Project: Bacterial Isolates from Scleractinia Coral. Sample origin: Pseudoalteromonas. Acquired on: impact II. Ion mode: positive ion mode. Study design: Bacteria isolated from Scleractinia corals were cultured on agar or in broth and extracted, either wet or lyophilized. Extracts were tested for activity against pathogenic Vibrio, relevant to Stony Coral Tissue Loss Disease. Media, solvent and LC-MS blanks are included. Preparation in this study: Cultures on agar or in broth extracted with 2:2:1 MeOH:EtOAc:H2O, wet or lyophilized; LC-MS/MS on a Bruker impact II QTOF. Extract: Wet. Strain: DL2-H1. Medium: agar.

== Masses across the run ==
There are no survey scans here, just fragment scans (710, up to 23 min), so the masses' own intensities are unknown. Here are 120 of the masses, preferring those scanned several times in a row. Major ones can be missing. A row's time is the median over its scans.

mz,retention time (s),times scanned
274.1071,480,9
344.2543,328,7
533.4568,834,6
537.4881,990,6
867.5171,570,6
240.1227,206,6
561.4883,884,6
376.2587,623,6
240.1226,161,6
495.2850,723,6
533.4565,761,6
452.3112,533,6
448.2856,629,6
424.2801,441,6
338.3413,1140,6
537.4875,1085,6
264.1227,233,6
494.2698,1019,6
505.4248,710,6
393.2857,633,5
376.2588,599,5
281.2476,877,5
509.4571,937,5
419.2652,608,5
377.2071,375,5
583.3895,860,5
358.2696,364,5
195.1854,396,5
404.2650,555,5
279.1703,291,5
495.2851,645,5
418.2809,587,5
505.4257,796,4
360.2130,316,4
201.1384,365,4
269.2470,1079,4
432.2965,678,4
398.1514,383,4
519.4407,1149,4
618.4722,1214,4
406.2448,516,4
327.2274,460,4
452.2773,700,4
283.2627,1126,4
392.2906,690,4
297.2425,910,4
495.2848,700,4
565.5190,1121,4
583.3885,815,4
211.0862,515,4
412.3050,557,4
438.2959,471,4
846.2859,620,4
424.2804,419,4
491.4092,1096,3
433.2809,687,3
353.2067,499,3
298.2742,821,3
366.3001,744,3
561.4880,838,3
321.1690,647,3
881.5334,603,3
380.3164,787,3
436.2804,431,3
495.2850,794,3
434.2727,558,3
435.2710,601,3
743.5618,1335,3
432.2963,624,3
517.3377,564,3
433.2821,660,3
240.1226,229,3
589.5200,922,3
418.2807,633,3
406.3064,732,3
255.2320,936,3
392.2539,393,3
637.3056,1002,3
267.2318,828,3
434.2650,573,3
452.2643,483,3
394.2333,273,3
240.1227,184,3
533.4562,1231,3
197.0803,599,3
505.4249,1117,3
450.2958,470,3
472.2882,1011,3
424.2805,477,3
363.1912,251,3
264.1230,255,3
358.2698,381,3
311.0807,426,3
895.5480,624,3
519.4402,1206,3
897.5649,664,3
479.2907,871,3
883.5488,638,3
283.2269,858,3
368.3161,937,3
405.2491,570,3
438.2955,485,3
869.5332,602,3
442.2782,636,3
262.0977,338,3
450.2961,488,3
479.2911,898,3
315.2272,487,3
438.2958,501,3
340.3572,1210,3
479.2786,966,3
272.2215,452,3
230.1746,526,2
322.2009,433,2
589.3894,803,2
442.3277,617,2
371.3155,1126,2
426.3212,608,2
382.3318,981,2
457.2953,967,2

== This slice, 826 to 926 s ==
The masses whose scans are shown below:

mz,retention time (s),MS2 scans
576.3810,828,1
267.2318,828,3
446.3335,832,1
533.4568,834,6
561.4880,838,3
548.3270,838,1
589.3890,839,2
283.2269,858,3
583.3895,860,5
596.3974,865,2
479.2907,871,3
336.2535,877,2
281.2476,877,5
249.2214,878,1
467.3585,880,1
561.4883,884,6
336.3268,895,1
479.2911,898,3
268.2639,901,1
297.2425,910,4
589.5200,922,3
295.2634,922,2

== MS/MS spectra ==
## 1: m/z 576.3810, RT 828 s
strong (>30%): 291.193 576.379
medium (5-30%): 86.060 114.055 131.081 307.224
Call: Low-mass fragments fit 131.081 C5H11N2O2+, 114.055 C5H8NO2+, 86.060 C4H8NO+. No confident formula. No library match.

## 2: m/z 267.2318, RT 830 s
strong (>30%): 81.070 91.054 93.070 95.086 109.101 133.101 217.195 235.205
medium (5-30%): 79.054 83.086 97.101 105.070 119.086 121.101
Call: Composition C17H31O2+; not identified further. Confidence 1.00.
Peaks: 235.205: C16H27O+; 217.195: C16H25+; 133.101: C10H13+; 121.101: C9H13+; 119.086: C9H11+; 109.101: C8H13+; 105.070: C8H9+; 97.101: C7H13+; 95.086: C7H11+; 93.070: C7H9+; 91.054: C7H7+; 83.086: C6H11+; 81.070: C6H9+; 79.054: C6H7+

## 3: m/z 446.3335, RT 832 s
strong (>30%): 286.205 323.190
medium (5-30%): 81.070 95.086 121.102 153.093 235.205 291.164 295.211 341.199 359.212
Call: Low-mass fragments fit 121.102 C9H13+, 95.086 C7H11+, 81.070 C6H9+. No confident formula. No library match.

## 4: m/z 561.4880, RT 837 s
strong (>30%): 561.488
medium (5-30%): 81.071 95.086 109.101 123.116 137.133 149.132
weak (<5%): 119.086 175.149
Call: Composition C36H65O4+; not identified further. Confidence 1.00.
Peaks: 561.488: C36H65O4+ precursor; 175.149: C13H19+; 149.132: C11H17+; 137.133: C10H17+; 123.116: C9H15+; 119.086: C9H11+; 109.101: C8H13+; 95.086: C7H11+; 81.071: C6H9+

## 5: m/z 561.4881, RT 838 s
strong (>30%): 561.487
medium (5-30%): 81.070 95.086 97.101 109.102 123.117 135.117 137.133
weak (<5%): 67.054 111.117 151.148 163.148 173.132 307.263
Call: Composition C36H65O4+; not identified further. Confidence 1.00.
Peaks: 561.487: C36H65O4+ precursor; 307.263: C20H35O2+; 173.132: C13H17+; 163.148: C12H19+; 151.148: C11H19+; 137.133: C10H17+; 135.117: C10H15+; 123.117: C9H15+; 111.117: C8H15+; 109.102: C8H13+; 97.101: C7H13+; 95.086: C7H11+; 81.070: C6H9+; 67.054: C5H7+

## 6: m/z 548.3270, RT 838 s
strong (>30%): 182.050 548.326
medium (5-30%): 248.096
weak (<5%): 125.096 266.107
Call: Candidate ion formulas, none certain: C27H52NO6P2+ 0.39. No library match.

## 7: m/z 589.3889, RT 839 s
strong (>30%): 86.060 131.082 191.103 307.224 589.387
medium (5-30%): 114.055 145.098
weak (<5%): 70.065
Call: Low-mass fragments fit 114.055 C5H8NO2+, 86.060 C4H8NO+. No confident formula. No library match.

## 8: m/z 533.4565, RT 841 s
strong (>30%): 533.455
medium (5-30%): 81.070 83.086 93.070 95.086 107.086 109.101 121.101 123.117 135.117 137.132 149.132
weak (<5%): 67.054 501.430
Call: Tentative composition C34H61O4+. Confidence 0.58.
Peaks: 533.455: C34H61O4+ precursor; 501.430: C33H57O3+; 149.132: C11H17+; 137.132: C10H17+; 135.117: C10H15+; 123.117: C9H15+; 121.101: C9H13+; 109.101: C8H13+; 107.086: C8H11+; 95.086: C7H11+; 93.070: C7H9+; 83.086: C6H11+; 81.070: C6H9+; 67.054: C5H7+

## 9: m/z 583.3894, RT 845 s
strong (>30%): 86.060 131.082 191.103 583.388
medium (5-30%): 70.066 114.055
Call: Low-mass fragments fit 114.055 C5H8NO2+, 86.060 C4H8NO+, 70.066 C4H8N+. No confident formula. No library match.

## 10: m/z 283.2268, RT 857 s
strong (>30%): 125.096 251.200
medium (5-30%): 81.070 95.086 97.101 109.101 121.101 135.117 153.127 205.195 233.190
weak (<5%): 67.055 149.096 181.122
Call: Composition C17H31O3+; not identified further. Confidence 1.00.
Peaks: 251.200: C16H27O2+; 233.190: C16H25O+; 205.195: C15H25+; 153.127: C10H17O+; 149.096: C10H13O+; 135.117: C10H15+; 125.096: C8H13O+; 121.101: C9H13+; 109.101: C8H13+; 97.101: C7H13+; 95.086: C7H11+; 81.070: C6H9+; 67.055: C5H7+

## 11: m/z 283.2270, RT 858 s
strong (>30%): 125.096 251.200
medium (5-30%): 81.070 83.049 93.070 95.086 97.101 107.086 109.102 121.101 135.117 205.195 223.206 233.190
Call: Composition C17H31O3+; not identified further. Confidence 1.00.
Peaks: 251.200: C16H27O2+; 233.190: C16H25O+; 223.206: C15H27O+; 205.195: C15H25+; 135.117: C10H15+; 125.096: C8H13O+; 121.101: C9H13+; 109.102: C8H13+; 107.086: C8H11+; 97.101: C7H13+; 95.086: C7H11+; 93.070: C7H9+; 83.049: C5H7O+; 81.070: C6H9+

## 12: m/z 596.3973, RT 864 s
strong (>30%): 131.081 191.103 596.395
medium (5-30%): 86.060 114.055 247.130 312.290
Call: Low-mass fragments fit 131.081 C5H11N2O2+, 114.055 C5H8NO2+, 86.060 C4H8NO+. No confident formula. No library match.

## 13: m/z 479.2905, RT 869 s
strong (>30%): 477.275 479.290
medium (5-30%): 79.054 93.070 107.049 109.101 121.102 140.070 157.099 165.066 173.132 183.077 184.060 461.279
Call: C29H39N2O4+; most likely C29H38N2O4 as [M+H]+. No structure assigned. Confidence 0.96.
Peaks: 479.290: C29H39N2O4+ precursor; 461.279: C29H37N2O3+; 184.060: C8H10NO4+; 183.077: C8H11N2O3+; 173.132: C13H17+; 165.066: C8H9N2O2+; 140.070: C7H10NO2+; 121.102: C9H13+; 109.101: C8H13+; 107.049: C7H7O+; 93.070: C7H9+; 79.054: C6H7+
Ranked candidates for C29H38N2O4 [M+H]+: Ikarugamycin, CCC1C(C)CC2C1C=CC1C3CC=CC(=O)NCCCC4NC(=O)C(=C(O)C=CC3CC12)C4=O 0.19; pactamide C, CCC1CC2CC3C=CC=CC(=O)NCCCC4NC(=O)C(=C4O)C(=O)C=CC=CCC3C2C1C 0.13; not listed 0.68

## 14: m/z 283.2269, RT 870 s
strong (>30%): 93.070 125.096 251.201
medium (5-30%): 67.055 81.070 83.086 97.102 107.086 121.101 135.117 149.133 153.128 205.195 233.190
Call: Composition C17H31O3+; not identified further. Confidence 1.00.
Peaks: 251.201: C16H27O2+; 233.190: C16H25O+; 205.195: C15H25+; 153.128: C10H17O+; 149.133: C11H17+; 135.117: C10H15+; 125.096: C8H13O+; 121.101: C9H13+; 107.086: C8H11+; 97.102: C7H13+; 93.070: C7H9+; 83.086: C6H11+; 81.070: C6H9+; 67.055: C5H7+

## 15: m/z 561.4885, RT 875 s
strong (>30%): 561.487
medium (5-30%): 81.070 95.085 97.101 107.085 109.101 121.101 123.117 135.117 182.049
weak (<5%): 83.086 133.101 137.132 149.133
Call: Composition C36H65O4+; not identified further. Confidence 1.00.
Peaks: 561.487: C36H65O4+ precursor; 149.133: C11H17+; 137.132: C10H17+; 135.117: C10H15+; 133.101: C10H13+; 123.117: C9H15+; 121.101: C9H13+; 109.101: C8H13+; 107.085: C8H11+; 97.101: C7H13+; 95.085: C7H11+; 83.086: C6H11+; 81.070: C6H9+
Ranked candidates for C36H66O5 [M+H-H2O]+: CCCCCCC(O)CC=CCCCCCCCC(=O)OC(=O)CCCCCCCC=CCC(O)CCCCCC 0.04; CCCCCC=CCC(CCCCCCCCC(=O)O)OC(CC=CCCCCC)CCCCCCCCC(=O)O 0.04; CCCCCCC(CC=CCCCCCCCC(=O)O)OC(CC=CCCCCCCCC(=O)O)CCCCCC 0.04; CCCCCCC(O)CC=CCCCCCCCC(=O)OC(CC=CCCCCCCCC(=O)O)CCCCCC 0.03; not listed 0.85

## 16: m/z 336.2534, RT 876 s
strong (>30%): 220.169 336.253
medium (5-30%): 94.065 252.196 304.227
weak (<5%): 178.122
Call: C20H34NO3+; most likely C20H33NO3 as [M+H]+. No structure assigned. Confidence 0.72.
Peaks: 336.253: C20H34NO3+ precursor; 304.227: C19H30NO2+; 252.196: C15H26NO2+; 220.169: C14H22NO+; 178.122: C11H16NO+; 94.065: C6H8N+

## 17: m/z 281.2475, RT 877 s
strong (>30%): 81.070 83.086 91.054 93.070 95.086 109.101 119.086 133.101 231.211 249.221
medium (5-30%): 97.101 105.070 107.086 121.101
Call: A weak lead: FA 17:2 methyl ester, C18H32O2, [M+H]+. Confidence 0.52.
Peaks: 249.221: C17H29O+; 231.211: C17H27+; 133.101: C10H13+; 121.101: C9H13+; 119.086: C9H11+; 109.101: C8H13+; 107.086: C8H11+; 105.070: C8H9+; 97.101: C7H13+; 95.086: C7H11+; 93.070: C7H9+; 91.054: C7H7+; 83.086: C6H11+; 81.070: C6H9+

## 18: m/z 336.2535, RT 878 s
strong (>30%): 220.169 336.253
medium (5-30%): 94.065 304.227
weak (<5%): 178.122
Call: C20H34NO3+; most likely C20H33NO3 as [M+H]+. No structure assigned. Confidence 0.72.
Peaks: 336.253: C20H34NO3+ precursor; 304.227: C19H30NO2+; 220.169: C14H22NO+; 178.122: C11H16NO+; 94.065: C6H8N+

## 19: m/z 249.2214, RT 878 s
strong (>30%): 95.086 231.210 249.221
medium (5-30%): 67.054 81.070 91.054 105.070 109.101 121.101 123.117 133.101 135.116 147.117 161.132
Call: Composition C17H29O+; not identified further. Confidence 1.00.
Peaks: 249.221: C17H29O+ precursor; 231.210: C17H27+; 161.132: C12H17+; 147.117: C11H15+; 135.116: C10H15+; 133.101: C10H13+; 123.117: C9H15+; 121.101: C9H13+; 109.101: C8H13+; 105.070: C8H9+; 95.086: C7H11+; 91.054: C7H7+; 81.070: C6H9+; 67.054: C5H7+

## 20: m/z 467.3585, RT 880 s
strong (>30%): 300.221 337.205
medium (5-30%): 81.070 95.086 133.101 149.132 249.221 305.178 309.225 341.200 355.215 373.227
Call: Low-mass fragments fit 149.132 C11H17+, 133.101 C10H13+, 95.086 C7H11+, 81.070 C6H9+. No confident formula. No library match.

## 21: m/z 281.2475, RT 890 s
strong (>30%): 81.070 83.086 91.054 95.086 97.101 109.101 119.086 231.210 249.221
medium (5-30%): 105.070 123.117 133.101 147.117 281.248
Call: A weak lead: FA 17:2 methyl ester, C18H32O2, [M+H]+. Confidence 0.50.
Peaks: 281.248: C18H33O2+ precursor; 249.221: C17H29O+; 231.210: C17H27+; 147.117: C11H15+; 133.101: C10H13+; 123.117: C9H15+; 119.086: C9H11+; 109.101: C8H13+; 105.070: C8H9+; 97.101: C7H13+; 95.086: C7H11+; 91.054: C7H7+; 83.086: C6H11+; 81.070: C6H9+

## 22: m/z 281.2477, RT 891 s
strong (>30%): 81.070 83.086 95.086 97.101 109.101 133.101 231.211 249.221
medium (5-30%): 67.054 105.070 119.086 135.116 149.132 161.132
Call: A weak lead: FA 17:2 methyl ester, C18H32O2, [M+H]+. Confidence 0.50.
Peaks: 249.221: C17H29O+; 231.211: C17H27+; 149.132: C11H17+; 135.116: C10H15+; 133.101: C10H13+; 119.086: C9H11+; 109.101: C8H13+; 105.070: C8H9+; 97.101: C7H13+; 95.086: C7H11+; 83.086: C6H11+; 81.070: C6H9+; 67.054: C5H7+

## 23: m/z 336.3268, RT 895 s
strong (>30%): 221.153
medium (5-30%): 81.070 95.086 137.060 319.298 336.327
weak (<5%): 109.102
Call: Low-mass fragments fit 95.086 C7H11+, 81.070 C6H9+. No confident formula. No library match.

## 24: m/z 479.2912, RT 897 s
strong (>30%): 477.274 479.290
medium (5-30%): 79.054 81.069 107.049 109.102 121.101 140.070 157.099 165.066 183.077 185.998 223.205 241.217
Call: C29H39N2O4+; most likely C29H38N2O4 as [M+H]+. No structure assigned. Confidence 0.94.
Peaks: 479.290: C29H39N2O4+ precursor; 241.217: C15H29O2+; 223.205: C15H27O+; 183.077: C8H11N2O3+; 165.066: C8H9N2O2+; 140.070: C7H10NO2+; 121.101: C9H13+; 109.102: C8H13+; 107.049: C7H7O+; 81.069: C6H9+; 79.054: C6H7+
Ranked candidates for C29H38N2O4 [M+H]+: Ikarugamycin, CCC1C(C)CC2C1C=CC1C3CC=CC(=O)NCCCC4NC(=O)C(=C(O)C=CC3CC12)C4=O 0.25; pactamide C, CCC1CC2CC3C=CC=CC(=O)NCCCC4NC(=O)C(=C4O)C(=O)C=CC=CCC3C2C1C 0.13; not listed 0.62

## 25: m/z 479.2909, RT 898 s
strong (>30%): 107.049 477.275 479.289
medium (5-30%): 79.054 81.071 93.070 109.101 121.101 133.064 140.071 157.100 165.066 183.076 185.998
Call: C29H39N2O4+; most likely C29H38N2O4 as [M+H]+. No structure assigned. Confidence 0.96.
Peaks: 479.289: C29H39N2O4+ precursor; 183.076: C8H11N2O3+; 165.066: C8H9N2O2+; 140.071: C7H10NO2+; 133.064: C9H9O+; 121.101: C9H13+; 109.101: C8H13+; 107.049: C7H7O+; 93.070: C7H9+; 81.071: C6H9+; 79.054: C6H7+
Ranked candidates for C29H38N2O4 [M+H]+: Ikarugamycin, CCC1C(C)CC2C1C=CC1C3CC=CC(=O)NCCCC4NC(=O)C(=C(O)C=CC3CC12)C4=O 0.25; pactamide C, CCC1CC2CC3C=CC=CC(=O)NCCCC4NC(=O)C(=C4O)C(=O)C=CC=CCC3C2C1C 0.13; not listed 0.62

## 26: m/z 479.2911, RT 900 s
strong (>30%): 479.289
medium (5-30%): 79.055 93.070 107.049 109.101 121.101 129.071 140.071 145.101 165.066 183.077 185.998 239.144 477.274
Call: C29H39N2O4+; most likely C29H38N2O4 as [M+H]+. No structure assigned. Confidence 0.95.
Peaks: 479.289: C29H39N2O4+ precursor; 239.144: C17H19O+; 183.077: C8H11N2O3+; 165.066: C8H9N2O2+; 145.101: C11H13+; 140.071: C7H10NO2+; 121.101: C9H13+; 109.101: C8H13+; 107.049: C7H7O+; 93.070: C7H9+; 79.055: C6H7+
Ranked candidates for C29H38N2O4 [M+H]+: Ikarugamycin, CCC1C(C)CC2C1C=CC1C3CC=CC(=O)NCCCC4NC(=O)C(=C(O)C=CC3CC12)C4=O 0.25; pactamide C, CCC1CC2CC3C=CC=CC(=O)NCCCC4NC(=O)C(=C4O)C(=O)C=CC=CCC3C2C1C 0.13; not listed 0.62

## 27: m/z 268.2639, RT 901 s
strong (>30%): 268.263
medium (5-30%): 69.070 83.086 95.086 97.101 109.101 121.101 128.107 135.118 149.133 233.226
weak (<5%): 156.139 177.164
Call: A weak lead: FA 17:1 amide, C17H33NO, [M+H]+. Confidence 0.56.
Peaks: 268.263: C17H34NO+ precursor; 233.226: C17H29+; 156.139: C9H18NO+; 135.118: C10H15+; 128.107: C7H14NO+; 121.101: C9H13+; 109.101: C8H13+; 97.101: C7H13+; 95.086: C7H11+; 83.086: C6H11+; 69.070: C5H9+

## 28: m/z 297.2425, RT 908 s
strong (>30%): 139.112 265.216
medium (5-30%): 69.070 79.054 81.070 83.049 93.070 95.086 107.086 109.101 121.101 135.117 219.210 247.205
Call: A weak lead: FA 17:2;O methyl ester, C18H32O3, [M+H]+. Confidence 0.77.
Peaks: 265.216: C17H29O2+; 247.205: C17H27O+; 219.210: C16H27+; 139.112: C9H15O+; 135.117: C10H15+; 121.101: C9H13+; 109.101: C8H13+; 107.086: C8H11+; 95.086: C7H11+; 93.070: C7H9+; 83.049: C5H7O+; 81.070: C6H9+; 79.054: C6H7+; 69.070: C5H9+

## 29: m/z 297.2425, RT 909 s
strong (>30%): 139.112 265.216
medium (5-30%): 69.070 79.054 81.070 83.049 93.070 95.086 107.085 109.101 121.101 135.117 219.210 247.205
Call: A weak lead: FA 17:2;O methyl ester, C18H32O3, [M+H]+. Confidence 0.77.
Peaks: 265.216: C17H29O2+; 247.205: C17H27O+; 219.210: C16H27+; 139.112: C9H15O+; 135.117: C10H15+; 121.101: C9H13+; 109.101: C8H13+; 107.085: C8H11+; 95.086: C7H11+; 93.070: C7H9+; 83.049: C5H7O+; 81.070: C6H9+; 79.054: C6H7+; 69.070: C5H9+

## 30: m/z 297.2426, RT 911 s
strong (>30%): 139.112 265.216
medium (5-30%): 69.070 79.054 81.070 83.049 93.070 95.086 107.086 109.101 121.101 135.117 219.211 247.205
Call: A weak lead: FA 17:2;O methyl ester, C18H32O3, [M+H]+. Confidence 0.77.
Peaks: 265.216: C17H29O2+; 247.205: C17H27O+; 219.211: C16H27+; 139.112: C9H15O+; 135.117: C10H15+; 121.101: C9H13+; 109.101: C8H13+; 107.086: C8H11+; 95.086: C7H11+; 93.070: C7H9+; 83.049: C5H7O+; 81.070: C6H9+; 79.054: C6H7+; 69.070: C5H9+

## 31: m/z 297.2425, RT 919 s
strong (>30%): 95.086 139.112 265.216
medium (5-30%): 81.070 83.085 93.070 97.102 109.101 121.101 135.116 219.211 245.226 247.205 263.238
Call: A weak lead: FA 17:2;O methyl ester, C18H32O3, [M+H]+. Confidence 0.73.
Peaks: 265.216: C17H29O2+; 247.205: C17H27O+; 219.211: C16H27+; 139.112: C9H15O+; 135.116: C10H15+; 121.101: C9H13+; 109.101: C8H13+; 97.102: C7H13+; 95.086: C7H11+; 93.070: C7H9+; 83.085: C6H11+; 81.070: C6H9+

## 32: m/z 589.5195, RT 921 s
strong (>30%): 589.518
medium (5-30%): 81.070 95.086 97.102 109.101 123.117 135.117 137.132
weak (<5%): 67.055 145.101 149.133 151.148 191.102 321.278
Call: Candidate ion formulas, none certain: C38H69O4+ 0.81. The first would be C38H68O4 as [M+H]+. Assuming C38H69O4+: fragment formulas: 321.278 C21H37O2+, 151.148 C11H19+, 149.133 C11H17+, 145.101 C11H13+, 137.132 C10H17+, 135.117 C10H15+, 123.117 C9H15+, 109.101 C8H13+, 97.102 C7H13+, 95.086 C7H11+, 81.070 C6H9+, 67.055 C5H7+. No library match.

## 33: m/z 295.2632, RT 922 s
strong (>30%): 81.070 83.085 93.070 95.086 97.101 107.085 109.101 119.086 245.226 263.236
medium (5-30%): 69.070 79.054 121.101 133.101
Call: Composition C19H35O2+; not identified further. Confidence 1.00.
Peaks: 263.236: C18H31O+; 245.226: C18H29+; 133.101: C10H13+; 121.101: C9H13+; 119.086: C9H11+; 109.101: C8H13+; 107.085: C8H11+; 97.101: C7H13+; 95.086: C7H11+; 93.070: C7H9+; 83.085: C6H11+; 81.070: C6H9+; 79.054: C6H7+; 69.070: C5H9+

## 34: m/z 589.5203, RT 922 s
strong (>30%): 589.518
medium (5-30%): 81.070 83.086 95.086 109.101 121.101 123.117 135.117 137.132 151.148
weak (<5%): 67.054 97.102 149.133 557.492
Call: Neutral losses: CH4O to 557.492. Candidate ion formulas, none certain: C38H69O4+ 0.77. Assuming C38H69O4+: assigned product ions: 557.492 C37H65O3+, 151.148 C11H19+, 149.133 C11H17+, 137.132 C10H17+, 135.117 C10H15+, 123.117 C9H15+, 121.101 C9H13+, 109.101 C8H13+, 97.102 C7H13+, 95.086 C7H11+, 83.086 C6H11+, 81.070 C6H9+, 67.054 C5H7+. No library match.

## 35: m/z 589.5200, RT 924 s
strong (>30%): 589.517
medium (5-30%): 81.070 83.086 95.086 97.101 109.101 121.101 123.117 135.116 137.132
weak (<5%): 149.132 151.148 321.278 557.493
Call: Neutral losses: CH4O to 557.493. Candidate ion formulas, none certain: C38H69O4+ 0.78. Assuming C38H69O4+: assigned product ions: 557.493 C37H65O3+, 321.278 C21H37O2+, 151.148 C11H19+, 149.132 C11H17+, 137.132 C10H17+, 135.116 C10H15+, 123.117 C9H15+, 121.101 C9H13+, 109.101 C8H13+, 97.101 C7H13+, 95.086 C7H11+, 83.086 C6H11+, 81.070 C6H9+. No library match.

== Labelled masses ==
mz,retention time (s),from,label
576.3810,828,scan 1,unknown
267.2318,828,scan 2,C17H31O2+
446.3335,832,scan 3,unknown
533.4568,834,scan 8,tentatively C34H61O4+
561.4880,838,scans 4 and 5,C36H65O4+
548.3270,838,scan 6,unknown
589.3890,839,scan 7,unknown
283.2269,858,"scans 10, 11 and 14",C17H31O3+
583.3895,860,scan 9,unknown
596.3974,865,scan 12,unknown
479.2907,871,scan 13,probably C29H38N2O4 [M+H]+
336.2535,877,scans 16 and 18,probably C20H33NO3 [M+H]+
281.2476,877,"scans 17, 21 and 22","tentatively FA 17:2 methyl ester, C18H32O2 [M+H]+"
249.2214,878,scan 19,C17H29O+
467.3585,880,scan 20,unknown
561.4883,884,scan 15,C36H65O4+
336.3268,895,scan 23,unknown
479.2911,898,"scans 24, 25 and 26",probably C29H38N2O4 [M+H]+
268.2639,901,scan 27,"tentatively FA 17:1 amide, C17H33NO [M+H]+, usually a lab contaminant"
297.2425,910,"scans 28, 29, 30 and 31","tentatively FA 17:2;O methyl ester, C18H32O3 [M+H]+"
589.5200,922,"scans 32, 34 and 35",unknown
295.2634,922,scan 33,C19H35O2+